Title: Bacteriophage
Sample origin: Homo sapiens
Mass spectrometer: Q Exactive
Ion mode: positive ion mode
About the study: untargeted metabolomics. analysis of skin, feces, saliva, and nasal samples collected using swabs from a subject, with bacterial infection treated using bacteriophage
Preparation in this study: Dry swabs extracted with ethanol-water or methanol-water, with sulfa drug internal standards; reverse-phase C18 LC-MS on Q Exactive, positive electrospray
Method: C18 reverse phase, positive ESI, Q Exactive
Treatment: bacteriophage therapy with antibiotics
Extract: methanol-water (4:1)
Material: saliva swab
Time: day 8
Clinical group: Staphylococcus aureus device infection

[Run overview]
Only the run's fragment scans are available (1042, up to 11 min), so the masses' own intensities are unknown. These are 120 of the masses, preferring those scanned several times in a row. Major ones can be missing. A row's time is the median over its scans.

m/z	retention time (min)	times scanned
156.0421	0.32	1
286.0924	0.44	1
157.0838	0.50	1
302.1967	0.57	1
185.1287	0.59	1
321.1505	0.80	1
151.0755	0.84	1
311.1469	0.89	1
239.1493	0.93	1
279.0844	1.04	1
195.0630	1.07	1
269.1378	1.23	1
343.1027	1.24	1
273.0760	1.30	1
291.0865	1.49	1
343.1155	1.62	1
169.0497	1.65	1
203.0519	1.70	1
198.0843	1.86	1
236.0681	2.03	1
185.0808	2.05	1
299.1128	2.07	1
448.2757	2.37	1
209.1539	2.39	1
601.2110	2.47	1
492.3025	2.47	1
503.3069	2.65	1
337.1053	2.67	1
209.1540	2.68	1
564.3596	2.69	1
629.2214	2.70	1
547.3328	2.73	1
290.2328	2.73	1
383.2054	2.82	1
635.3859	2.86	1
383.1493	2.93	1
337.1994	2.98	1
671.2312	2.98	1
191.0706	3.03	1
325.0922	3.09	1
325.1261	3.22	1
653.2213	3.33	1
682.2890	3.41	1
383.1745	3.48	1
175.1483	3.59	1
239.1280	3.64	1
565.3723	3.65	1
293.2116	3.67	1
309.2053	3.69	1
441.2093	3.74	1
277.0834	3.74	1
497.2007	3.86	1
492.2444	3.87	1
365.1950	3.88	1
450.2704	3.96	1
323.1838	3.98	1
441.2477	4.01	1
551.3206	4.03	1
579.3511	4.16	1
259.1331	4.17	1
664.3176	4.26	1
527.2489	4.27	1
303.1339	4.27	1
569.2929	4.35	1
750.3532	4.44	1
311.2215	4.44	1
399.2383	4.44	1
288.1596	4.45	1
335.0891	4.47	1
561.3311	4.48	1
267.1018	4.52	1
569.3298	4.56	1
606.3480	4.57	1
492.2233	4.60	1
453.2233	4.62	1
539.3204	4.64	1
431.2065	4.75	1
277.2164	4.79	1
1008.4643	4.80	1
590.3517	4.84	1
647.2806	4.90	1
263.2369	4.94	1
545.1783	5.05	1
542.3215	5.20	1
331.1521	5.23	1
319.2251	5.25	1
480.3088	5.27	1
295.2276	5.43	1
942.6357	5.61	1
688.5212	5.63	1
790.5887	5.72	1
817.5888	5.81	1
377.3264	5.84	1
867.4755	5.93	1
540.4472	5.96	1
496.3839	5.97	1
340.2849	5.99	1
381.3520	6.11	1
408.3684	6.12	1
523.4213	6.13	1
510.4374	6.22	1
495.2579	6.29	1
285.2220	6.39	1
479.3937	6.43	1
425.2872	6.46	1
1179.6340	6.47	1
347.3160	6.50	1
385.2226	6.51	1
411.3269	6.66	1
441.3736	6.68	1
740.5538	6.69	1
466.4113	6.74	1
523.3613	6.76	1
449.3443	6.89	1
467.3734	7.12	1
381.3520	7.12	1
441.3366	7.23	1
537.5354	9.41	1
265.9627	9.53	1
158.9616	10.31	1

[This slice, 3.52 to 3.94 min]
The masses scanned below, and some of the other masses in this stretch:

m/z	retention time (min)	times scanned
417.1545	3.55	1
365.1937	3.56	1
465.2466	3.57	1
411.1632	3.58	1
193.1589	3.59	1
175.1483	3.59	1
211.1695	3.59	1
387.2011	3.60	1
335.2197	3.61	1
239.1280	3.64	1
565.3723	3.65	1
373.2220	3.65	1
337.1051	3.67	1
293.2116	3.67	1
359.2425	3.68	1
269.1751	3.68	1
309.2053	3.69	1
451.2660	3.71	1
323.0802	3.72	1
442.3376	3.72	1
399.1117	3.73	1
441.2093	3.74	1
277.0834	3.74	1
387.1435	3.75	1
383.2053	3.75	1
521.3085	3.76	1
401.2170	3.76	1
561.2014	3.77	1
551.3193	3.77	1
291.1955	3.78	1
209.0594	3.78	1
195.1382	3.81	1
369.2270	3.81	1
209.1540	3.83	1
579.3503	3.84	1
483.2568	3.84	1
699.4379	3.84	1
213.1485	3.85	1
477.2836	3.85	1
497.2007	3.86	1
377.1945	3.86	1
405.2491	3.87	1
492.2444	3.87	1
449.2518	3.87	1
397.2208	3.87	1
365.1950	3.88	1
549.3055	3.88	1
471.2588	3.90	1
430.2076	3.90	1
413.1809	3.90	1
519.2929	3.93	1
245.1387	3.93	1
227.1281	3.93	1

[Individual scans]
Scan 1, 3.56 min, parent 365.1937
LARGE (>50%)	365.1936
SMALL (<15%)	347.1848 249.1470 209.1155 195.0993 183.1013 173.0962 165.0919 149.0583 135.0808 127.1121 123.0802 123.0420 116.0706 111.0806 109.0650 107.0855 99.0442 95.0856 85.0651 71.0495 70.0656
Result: Small ions: 165.0919 C10H13O2+, 135.0808 C9H11O+, 127.1121 C8H15O+, 116.0706 C5H10NO2+, 111.0806 C7H11O+, 109.0650 C7H9O+, 107.0855 C8H11+, 99.0442 C5H7O2+, 95.0856 C7H11+, 85.0651 C5H9O+, 71.0495 C4H7O+, 70.0656 C4H8N+. Formula: undetermined. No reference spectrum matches.

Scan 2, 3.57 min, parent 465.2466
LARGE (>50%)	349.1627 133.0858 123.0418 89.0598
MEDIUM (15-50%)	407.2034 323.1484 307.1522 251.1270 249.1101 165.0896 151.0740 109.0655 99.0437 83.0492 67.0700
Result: Ion C23H38NaO8+, likely [M+Na]+ of C23H38O8; structure open.
Assigned peaks: 407.2034 = C20H32NaO7+ (C3H6O lost); 349.1627 = C17H26NaO6+ (C6H12O2 lost); 323.1484 = C17H23O6+; 307.1522 = C15H24NaO5+ (C8H14O3 lost); 249.1101 = C12H18NaO4+; 165.0896 = C8H14NaO2+; 151.0740 = C7H12NaO2+; 133.0858 = C6H13O3+; 123.0418 = C5H8NaO2+; 109.0655 = C7H9O+; 99.0437 = C5H7O2+; 89.0598 = C4H9O2+; 83.0492 = C5H7O+

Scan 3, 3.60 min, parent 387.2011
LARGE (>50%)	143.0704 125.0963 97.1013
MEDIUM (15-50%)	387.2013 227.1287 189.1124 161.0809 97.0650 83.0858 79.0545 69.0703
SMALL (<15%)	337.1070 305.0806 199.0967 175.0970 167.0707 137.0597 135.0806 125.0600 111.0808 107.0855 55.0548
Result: Ion C19H31O8+, likely [M+H]+ of C19H30O8; structure open.
Assigned peaks: 387.2013 = C19H31O8+ (precursor); 227.1287 = C12H19O4+ (C7H12O4 lost); 199.0967 = C10H15O4+ (C9H16O4 lost); 189.1124 = C9H17O4+ (C10H14O4 lost); 175.0970 = C8H15O4+; 167.0707 = C9H11O3+; 161.0809 = C7H13O4+; 143.0704 = C7H11O3+; 137.0597 = C8H9O2+; 135.0806 = C9H11O+; 125.0963 = C8H13O+; 125.0600 = C7H9O2+; 111.0808 = C7H11O+; 107.0855 = C8H11+; 97.1013 = C7H13+; 97.0650 = C6H9O+; 83.0858 = C6H11+; 79.0545 = C6H7+; 69.0703 = C5H9+; 55.0548 = C4H7+

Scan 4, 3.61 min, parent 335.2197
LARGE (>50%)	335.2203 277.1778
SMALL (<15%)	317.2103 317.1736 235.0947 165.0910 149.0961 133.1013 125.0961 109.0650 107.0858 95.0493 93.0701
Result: Ion C18H32NaO4+, likely [M+Na]+ of C18H32O4; structure open. A better scan would help confirm this.
Assigned peaks: 335.2203 = C18H32NaO4+ (precursor); 317.2103 = C18H30NaO3+ (H2O lost); 277.1778 = C15H26NaO3+ (C3H6O lost); 125.0961 = C8H13O+

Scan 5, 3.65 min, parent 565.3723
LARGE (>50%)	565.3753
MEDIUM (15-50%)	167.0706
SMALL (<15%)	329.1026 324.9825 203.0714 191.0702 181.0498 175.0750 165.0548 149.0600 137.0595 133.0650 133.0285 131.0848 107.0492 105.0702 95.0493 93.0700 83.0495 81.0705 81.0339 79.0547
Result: Small ions: 107.0492 C7H7O+, 105.0702 C8H9+, 95.0493 C6H7O+, 93.0700 C7H9+, 83.0495 C5H7O+, 81.0705 C6H9+, 81.0339 C5H5O+, 79.0547 C6H7+. Ranked ion formulas (unconfirmed): C32H53O8+ 0.20. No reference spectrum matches.

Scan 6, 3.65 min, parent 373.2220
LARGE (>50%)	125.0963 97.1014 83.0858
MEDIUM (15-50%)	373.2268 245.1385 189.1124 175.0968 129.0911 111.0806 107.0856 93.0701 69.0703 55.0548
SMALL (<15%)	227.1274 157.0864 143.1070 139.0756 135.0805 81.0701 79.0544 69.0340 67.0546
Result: Ion formula probably C19H33O7+.
Assigned peaks: 373.2268 = C19H33O7+ (precursor); 245.1385 = C12H21O5+ (C7H12O2 lost); 227.1274 = C12H19O4+ (C7H14O3 lost); 189.1124 = C9H17O4+ (C10H16O3 lost); 175.0968 = C8H15O4+ (C11H18O3 lost); 157.0864 = C8H13O3+; 143.1070 = C8H15O2+; 139.0756 = C8H11O2+; 135.0805 = C9H11O+; 129.0911 = C7H13O2+; 125.0963 = C8H13O+; 111.0806 = C7H11O+; 107.0856 = C8H11+; 97.1014 = C7H13+; 93.0701 = C7H9+; 83.0858 = C6H11+; 81.0701 = C6H9+; 79.0544 = C6H7+; 69.0703 = C5H9+; 69.0340 = C4H5O+; 67.0546 = C5H7+; 55.0548 = C4H7+

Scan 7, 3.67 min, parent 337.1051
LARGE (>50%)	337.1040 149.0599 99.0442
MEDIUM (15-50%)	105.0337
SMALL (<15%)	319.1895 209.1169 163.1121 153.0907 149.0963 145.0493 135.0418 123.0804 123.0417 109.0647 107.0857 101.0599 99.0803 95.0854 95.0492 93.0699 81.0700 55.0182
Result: Ion formula probably C18H18NaO5+. A better scan would help confirm this.
Assigned peaks: 337.1040 = C18H18NaO5+ (precursor); 149.0963 = C10H13O+ (C8H5NaO4 lost); 149.0599 = C9H9O2+ (C9H9NaO3 lost); 123.0804 = C8H11O+; 123.0417 = C5H8NaO2+; 105.0337 = C7H5O+; 99.0442 = C5H7O2+

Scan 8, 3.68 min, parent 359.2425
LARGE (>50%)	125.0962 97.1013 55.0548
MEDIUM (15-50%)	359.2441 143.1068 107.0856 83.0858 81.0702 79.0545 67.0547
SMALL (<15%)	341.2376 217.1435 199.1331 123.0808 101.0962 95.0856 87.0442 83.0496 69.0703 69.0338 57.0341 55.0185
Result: Ranked ion formulas (unconfirmed): C19H35O6+ 0.83. The first would be C19H34O6 as [M+H]+. Under C19H35O6+: assigned product ions: 217.1435 C11H21O4+, 199.1331 C11H19O3+, 143.1068 C8H15O2+, 125.0962 C8H13O+, 107.0856 C8H11+, 97.1013 C7H13+, 95.0856 C7H11+, 87.0442 C4H7O2+, 83.0858 C6H11+, 83.0496 C5H7O+, 81.0702 C6H9+, 79.0545 C6H7+, 69.0703 C5H9+, 69.0338 C4H5O+, 67.0547 C5H7+, 55.0548 C4H7+, 55.0185 C3H3O+. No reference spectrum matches.

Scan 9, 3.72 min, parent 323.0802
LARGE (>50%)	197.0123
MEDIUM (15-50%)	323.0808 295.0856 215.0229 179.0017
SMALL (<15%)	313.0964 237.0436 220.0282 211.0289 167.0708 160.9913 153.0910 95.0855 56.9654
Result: Reads as metal adduct ion.

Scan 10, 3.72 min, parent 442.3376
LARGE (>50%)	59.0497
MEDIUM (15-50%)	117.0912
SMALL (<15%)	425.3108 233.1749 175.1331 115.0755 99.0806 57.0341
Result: [M+NH4]+ of C21H44O8, probably PPG (7), CC(O)COC(C)COC(C)COC(C)COC(C)COC(C)COC(C)CO. Class: Organooxygen compounds.
Candidates for C21H44O8 [M+NH4]+, with the chance of each: PPG (7), CC(O)COC(C)COC(C)COC(C)COC(C)COC(C)COC(C)CO (0.86); CC(O)COCC(C)OCC(C)OCC(C)OCC(C)OCC(C)OCC(C)O (0.03); something else (0.11)
Assigned peaks: 233.1749 = C12H25O4+; 175.1331 = C9H19O3+; 117.0912 = C6H13O2+; 59.0497 = C3H7O+; 57.0341 = C3H5O+

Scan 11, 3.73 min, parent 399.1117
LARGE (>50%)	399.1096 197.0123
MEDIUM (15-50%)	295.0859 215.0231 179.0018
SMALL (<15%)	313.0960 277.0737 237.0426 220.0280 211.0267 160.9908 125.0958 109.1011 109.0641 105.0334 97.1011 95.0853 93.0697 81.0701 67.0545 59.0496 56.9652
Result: Ranked ion formulas (unconfirmed): C18H23O8S+ 0.75. The first would be C18H22O8S as [M+H]+. Under C18H23O8S+: peaks explained: 295.0859 C11H19O7S+, 215.0231 C5H11O7S+, 211.0267 C6H11O6S+, 197.0123 C5H9O6S+, 179.0018 C5H7O5S+. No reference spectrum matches.

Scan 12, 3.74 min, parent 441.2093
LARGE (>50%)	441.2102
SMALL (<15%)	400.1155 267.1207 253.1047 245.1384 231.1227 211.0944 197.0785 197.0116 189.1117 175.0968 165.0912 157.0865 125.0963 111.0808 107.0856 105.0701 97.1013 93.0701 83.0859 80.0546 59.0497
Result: Ion formula probably C20H34NaO9+.
Assigned peaks: 441.2102 = C20H34NaO9+ (precursor); 267.1207 = C12H20NaO5+ (C8H14O4 lost); 253.1047 = C11H18NaO5+ (C9H16O4 lost); 245.1384 = C12H21O5+ (C8H13NaO4 lost); 231.1227 = C11H19O5+; 211.0944 = C9H16NaO4+; 197.0785 = C8H14NaO4+; 189.1117 = C9H17O4+; 175.0968 = C8H15O4+; 165.0912 = C10H13O2+; 157.0865 = C8H13O3+; 125.0963 = C8H13O+; 111.0808 = C7H11O+; 107.0856 = C8H11+; 105.0701 = C8H9+; 97.1013 = C7H13+; 93.0701 = C7H9+; 83.0859 = C6H11+; 59.0497 = C3H7O+

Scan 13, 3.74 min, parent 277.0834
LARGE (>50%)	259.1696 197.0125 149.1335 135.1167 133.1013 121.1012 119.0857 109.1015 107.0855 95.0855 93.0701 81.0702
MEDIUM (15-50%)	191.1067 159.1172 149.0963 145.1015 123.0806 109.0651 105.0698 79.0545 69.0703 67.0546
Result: Small ions: 149.0963 C10H13O+, 135.1167 C10H15+, 133.1013 C10H13+, 123.0806 C8H11O+, 121.1012 C9H13+, 119.0857 C9H11+, 109.1015 C8H13+, 109.0651 C7H9O+, 107.0855 C8H11+, 105.0698 C8H9+, 95.0855 C7H11+, 93.0701 C7H9+, 81.0702 C6H9+, 79.0545 C6H7+, 69.0703 C5H9+, 67.0546 C5H7+. Ranked ion formulas (unconfirmed): C11H18O6P+ 0.39. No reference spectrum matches.

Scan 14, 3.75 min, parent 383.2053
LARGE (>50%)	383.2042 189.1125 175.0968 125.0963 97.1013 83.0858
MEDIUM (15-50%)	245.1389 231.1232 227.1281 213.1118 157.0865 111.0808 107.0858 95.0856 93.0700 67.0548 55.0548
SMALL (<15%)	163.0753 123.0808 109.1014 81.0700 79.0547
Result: Ranked ion formulas (unconfirmed): C20H31O7+ 0.82. Under C20H31O7+: peaks explained: 245.1389 C12H21O5+, 231.1232 C11H19O5+, 227.1281 C12H19O4+, 213.1118 C11H17O4+, 189.1125 C9H17O4+, 175.0968 C8H15O4+, 163.0753 C10H11O2+, 157.0865 C8H13O3+, 125.0963 C8H13O+, 123.0808 C8H11O+, 111.0808 C7H11O+, 109.1014 C8H13+, 107.0858 C8H11+, 97.1013 C7H13+, 95.0856 C7H11+, 93.0700 C7H9+, 83.0858 C6H11+, 81.0700 C6H9+, 79.0547 C6H7+, 67.0548 C5H7+, 55.0548 C4H7+. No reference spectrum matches.

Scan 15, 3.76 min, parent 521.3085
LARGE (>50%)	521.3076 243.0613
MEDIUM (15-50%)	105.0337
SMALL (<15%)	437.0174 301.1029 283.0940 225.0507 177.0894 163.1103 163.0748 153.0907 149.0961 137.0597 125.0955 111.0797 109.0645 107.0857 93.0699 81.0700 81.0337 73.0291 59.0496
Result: Small ions: 149.0961 C10H13O+, 107.0857 C8H11+, 93.0699 C7H9+, 81.0700 C6H9+, 81.0337 C5H5O+, 73.0291 C3H5O2+, 59.0496 C3H7O+. Formula: undetermined. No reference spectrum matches.

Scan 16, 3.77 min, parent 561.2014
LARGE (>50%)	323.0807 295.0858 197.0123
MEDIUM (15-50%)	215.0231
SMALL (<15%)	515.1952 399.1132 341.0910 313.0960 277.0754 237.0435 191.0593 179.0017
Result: Ranked ion formulas (unconfirmed): C26H33N4O8S+ 0.11. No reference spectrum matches.

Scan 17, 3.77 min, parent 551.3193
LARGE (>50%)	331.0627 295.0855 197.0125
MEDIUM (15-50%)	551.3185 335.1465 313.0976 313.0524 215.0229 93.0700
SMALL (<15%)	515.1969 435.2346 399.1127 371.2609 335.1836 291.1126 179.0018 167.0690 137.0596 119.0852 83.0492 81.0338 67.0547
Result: Small ions: 119.0852 C9H11+, 93.0700 C7H9+, 83.0492 C5H7O+, 81.0338 C5H5O+, 67.0547 C5H7+. Formula: undetermined. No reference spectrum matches.

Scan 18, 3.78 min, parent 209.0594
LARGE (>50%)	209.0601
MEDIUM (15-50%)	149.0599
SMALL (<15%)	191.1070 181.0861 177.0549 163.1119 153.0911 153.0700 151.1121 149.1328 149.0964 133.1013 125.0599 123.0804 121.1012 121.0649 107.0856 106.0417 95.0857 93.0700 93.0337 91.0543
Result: Small ions: 121.0649 C8H9O+, 95.0857 C7H11+, 93.0337 C6H5O+, 91.0543 C7H7+. Formula: undetermined. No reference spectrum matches.

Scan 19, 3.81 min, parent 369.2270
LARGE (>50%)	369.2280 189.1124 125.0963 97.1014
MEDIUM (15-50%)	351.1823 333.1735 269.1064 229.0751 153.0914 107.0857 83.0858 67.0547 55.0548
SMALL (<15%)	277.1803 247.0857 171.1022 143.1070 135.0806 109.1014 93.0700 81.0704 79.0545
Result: Ion formula C20H33O6+; adduct and structure open. A better scan would help confirm this.
Assigned peaks: 369.2280 = C20H33O6+ (precursor); 277.1803 = C17H25O3+ (C3H8O3 lost); 189.1124 = C9H17O4+ (C11H16O2 lost); 171.1022 = C9H15O3+ (C11H18O3 lost); 153.0914 = C9H13O2+; 143.1070 = C8H15O2+; 135.0806 = C9H11O+; 125.0963 = C8H13O+; 109.1014 = C8H13+; 107.0857 = C8H11+; 97.1014 = C7H13+; 93.0700 = C7H9+; 83.0858 = C6H11+; 81.0704 = C6H9+; 79.0545 = C6H7+; 67.0547 = C5H7+; 55.0548 = C4H7+

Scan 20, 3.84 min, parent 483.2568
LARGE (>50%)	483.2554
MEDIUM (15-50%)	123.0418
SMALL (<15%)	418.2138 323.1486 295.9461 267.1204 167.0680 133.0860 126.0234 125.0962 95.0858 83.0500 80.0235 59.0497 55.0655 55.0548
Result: Small ions: 133.0860 C6H13O3+, 125.0962 C8H13O+, 95.0858 C7H11+, 59.0497 C3H7O+, 55.0548 C4H7+. Ranked ion formulas (unconfirmed): C23H40NaO9+ 0.40. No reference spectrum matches.

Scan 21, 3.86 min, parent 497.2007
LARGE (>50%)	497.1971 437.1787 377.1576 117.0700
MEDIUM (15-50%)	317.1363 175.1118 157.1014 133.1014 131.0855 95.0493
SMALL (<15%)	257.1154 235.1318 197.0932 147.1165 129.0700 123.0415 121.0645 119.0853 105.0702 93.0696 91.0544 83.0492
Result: Ion C22H34NaO11+, likely [M+Na]+ of C22H34O11; structure open.
Assigned peaks: 497.1971 = C22H34NaO11+ (precursor); 437.1787 = C20H30NaO9+ (C2H4O2 lost); 377.1576 = C18H26NaO7+ (C4H8O4 lost); 317.1363 = C16H22NaO5+ (C6H12O6 lost); 257.1154 = C14H18NaO3+; 235.1318 = C12H20NaO3+; 197.0932 = C12H14NaO+; 175.1118 = C12H15O+; 157.1014 = C12H13+; 147.1165 = C11H15+; 133.1014 = C10H13+; 131.0855 = C10H11+; 129.0700 = C10H9+; 123.0415 = C5H8NaO2+; 121.0645 = C8H9O+; 119.0853 = C9H11+; 117.0700 = C9H9+; 105.0702 = C8H9+; 95.0493 = C6H7O+; 93.0696 = C7H9+; 91.0544 = C7H7+; 83.0492 = C5H7O+

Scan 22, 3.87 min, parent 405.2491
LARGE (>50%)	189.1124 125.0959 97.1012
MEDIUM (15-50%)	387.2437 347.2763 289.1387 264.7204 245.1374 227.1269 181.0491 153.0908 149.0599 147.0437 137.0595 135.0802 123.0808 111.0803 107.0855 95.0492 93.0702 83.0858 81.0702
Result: Ion formula probably C20H37O8+.
Candidates for C20H36O8 [M+H]+, with the chance of each: CCCCCCCCC(CO)OC1=C(OO)C(=O)OC1(CC(C)C)C(O)CO (0.09); CC(O)CCCCCC(=O)OC1C(C)OC(C)(C(O)C(C)C(=O)O)C(O)C1C (in silico) (0.05); something else (0.86)
Assigned peaks: 189.1124 = C9H17O4+; 181.0491 = C9H9O4+; 153.0908 = C9H13O2+; 149.0599 = C9H9O2+; 147.0437 = C9H7O2+; 137.0595 = C8H9O2+; 135.0802 = C9H11O+; 125.0959 = C8H13O+; 123.0808 = C8H11O+; 111.0803 = C7H11O+; 107.0855 = C8H11+; 97.1012 = C7H13+; 95.0492 = C6H7O+; 93.0702 = C7H9+; 83.0858 = C6H11+; 81.0702 = C6H9+

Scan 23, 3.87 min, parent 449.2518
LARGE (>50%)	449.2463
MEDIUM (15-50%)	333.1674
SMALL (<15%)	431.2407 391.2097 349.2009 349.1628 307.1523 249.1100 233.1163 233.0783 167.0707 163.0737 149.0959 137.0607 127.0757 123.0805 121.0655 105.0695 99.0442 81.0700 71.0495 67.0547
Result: Neutral losses: H2O to 431.2407. Ranked ion formulas (unconfirmed): C23H38NaO7+ 0.64. The first would be C23H38O7 as [M+Na]+. Under C23H38NaO7+: fragments: 431.2407 C23H36NaO6+, 391.2097 C20H32NaO6+, 349.2009 C20H29O5+, 349.1628 C17H26NaO6+, 333.1674 C17H26NaO5+, 307.1523 C15H24NaO5+, 249.1100 C12H18NaO4+, 233.0783 C11H14NaO4+, 167.0707 C9H11O3+, 163.0737 C8H12NaO2+, 149.0959 C10H13O+, 137.0607 C8H9O2+, 127.0757 C7H11O2+, 123.0805 C8H11O+, 121.0655 C8H9O+, 105.0695 C8H9+, 99.0442 C5H7O2+, 81.0700 C6H9+, 71.0495 C4H7O+, 67.0547 C5H7+. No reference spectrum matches.

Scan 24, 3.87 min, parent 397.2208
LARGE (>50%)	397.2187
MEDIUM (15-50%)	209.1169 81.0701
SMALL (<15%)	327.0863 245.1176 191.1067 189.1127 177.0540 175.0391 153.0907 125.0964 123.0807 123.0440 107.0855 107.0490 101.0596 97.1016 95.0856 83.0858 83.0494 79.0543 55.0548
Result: Small ions: 125.0964 C8H13O+, 123.0807 C8H11O+, 123.0440 C7H7O2+, 107.0855 C8H11+, 107.0490 C7H7O+, 101.0596 C5H9O2+, 97.1016 C7H13+, 95.0856 C7H11+, 83.0858 C6H11+, 83.0494 C5H7O+, 81.0701 C6H9+, 79.0543 C6H7+, 55.0548 C4H7+. Formula: undetermined. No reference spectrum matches.

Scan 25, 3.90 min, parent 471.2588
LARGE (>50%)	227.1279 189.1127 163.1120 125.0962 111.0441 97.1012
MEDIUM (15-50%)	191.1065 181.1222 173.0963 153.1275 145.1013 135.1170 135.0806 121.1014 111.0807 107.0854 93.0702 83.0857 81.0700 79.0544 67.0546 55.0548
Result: Ion formula probably C24H39O9+.
Assigned peaks: 227.1279 = C12H19O4+; 191.1065 = C12H15O2+; 189.1127 = C9H17O4+; 181.1222 = C11H17O2+; 173.0963 = C12H13O+; 163.1120 = C11H15O+; 153.1275 = C10H17O+; 145.1013 = C11H13+; 135.1170 = C10H15+; 135.0806 = C9H11O+; 125.0962 = C8H13O+; 121.1014 = C9H13+; 111.0807 = C7H11O+; 111.0441 = C6H7O2+; 107.0854 = C8H11+; 97.1012 = C7H13+; 93.0702 = C7H9+; 83.0857 = C6H11+; 81.0700 = C6H9+; 79.0544 = C6H7+; 67.0546 = C5H7+; 55.0548 = C4H7+

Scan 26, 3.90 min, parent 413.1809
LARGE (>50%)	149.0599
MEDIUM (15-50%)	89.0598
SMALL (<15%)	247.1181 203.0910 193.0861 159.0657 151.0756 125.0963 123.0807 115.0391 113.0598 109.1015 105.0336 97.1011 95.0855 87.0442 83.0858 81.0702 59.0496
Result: Ion C20H29O9+, likely [M+H]+ of C20H28O9; structure open. Class: Benzene and substituted derivatives.
Assigned peaks: 193.0861 = C11H13O3+; 149.0599 = C9H9O2+; 115.0391 = C5H7O3+; 113.0598 = C6H9O2+; 105.0336 = C7H5O+; 89.0598 = C4H9O2+

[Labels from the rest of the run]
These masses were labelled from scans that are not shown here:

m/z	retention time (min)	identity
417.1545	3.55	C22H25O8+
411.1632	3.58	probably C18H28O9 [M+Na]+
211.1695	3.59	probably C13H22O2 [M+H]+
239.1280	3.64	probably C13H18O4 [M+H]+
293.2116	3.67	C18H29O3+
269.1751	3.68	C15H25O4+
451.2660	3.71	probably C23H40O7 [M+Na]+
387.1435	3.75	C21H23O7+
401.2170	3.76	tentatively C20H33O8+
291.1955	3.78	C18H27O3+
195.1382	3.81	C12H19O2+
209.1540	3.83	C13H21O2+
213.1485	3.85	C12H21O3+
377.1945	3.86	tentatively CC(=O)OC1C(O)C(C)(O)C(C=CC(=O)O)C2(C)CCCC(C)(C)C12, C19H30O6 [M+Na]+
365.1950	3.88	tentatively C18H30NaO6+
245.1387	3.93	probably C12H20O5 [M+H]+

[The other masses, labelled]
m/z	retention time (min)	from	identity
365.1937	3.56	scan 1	not assigned
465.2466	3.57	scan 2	probably C23H38O8 [M+Na]+
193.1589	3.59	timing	probably [M+H-H2O]+ of the molecule that gives 211.1695 (C13H22O2)
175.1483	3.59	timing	probably [M+H-2H2O]+ of the molecule that gives 211.1695 (C13H22O2)
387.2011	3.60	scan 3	probably C19H30O8 [M+H]+
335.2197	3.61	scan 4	probably C18H32O4 [M+Na]+
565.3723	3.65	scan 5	not assigned
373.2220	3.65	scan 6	tentatively C19H33O7+
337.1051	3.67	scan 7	tentatively C18H18NaO5+
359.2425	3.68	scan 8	not assigned
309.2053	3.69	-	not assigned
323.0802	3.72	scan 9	probably a metal adduct ion
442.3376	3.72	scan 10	likely PPG (7), C21H44O8 [M+NH4]+, usually a lab contaminant
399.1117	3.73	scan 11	not assigned
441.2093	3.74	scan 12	tentatively C20H34NaO9+
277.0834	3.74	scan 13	not assigned
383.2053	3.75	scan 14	not assigned
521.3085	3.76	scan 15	not assigned
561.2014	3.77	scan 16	not assigned
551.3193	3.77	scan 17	not assigned
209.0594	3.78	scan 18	not assigned
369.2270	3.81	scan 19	probably C20H33O6+
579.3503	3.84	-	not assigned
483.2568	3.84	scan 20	not assigned
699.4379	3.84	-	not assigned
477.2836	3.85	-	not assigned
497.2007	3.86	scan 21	probably C22H34O11 [M+Na]+
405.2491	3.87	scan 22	tentatively C20H37O8+
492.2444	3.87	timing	probably [M+NH4]+ of the molecule that gives 497.2007 (C22H34O11)
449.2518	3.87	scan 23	not assigned
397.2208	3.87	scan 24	not assigned
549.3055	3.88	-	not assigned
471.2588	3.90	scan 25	tentatively C24H39O9+
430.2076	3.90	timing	probably [M+NH4]+ of the molecule that gives 413.1809 (C20H28O9)
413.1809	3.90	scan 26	probably C20H28O9 [M+H]+
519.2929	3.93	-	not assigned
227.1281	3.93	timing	probably [M+H-H2O]+ of the molecule that gives 245.1387 (C12H20O5)

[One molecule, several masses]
- At 3.59 min, 3 masses probably come from one molecule, C13H22O2: 211.1695 [M+H]+, 193.1589 [M+H-H2O]+ and 175.1483 [M+H-2H2O]+.
- At 3.86 min, 2 masses probably come from one molecule, C22H34O11: 497.2007 [M+Na]+ and 492.2444 [M+NH4]+.
- At 3.90 min, 2 masses probably come from one molecule, C20H28O9: 413.1809 [M+H]+ and 430.2076 [M+NH4]+.
- At 3.93 min, 2 masses probably come from one molecule, C12H20O5: 245.1387 [M+H]+ and 227.1281 [M+H-H2O]+.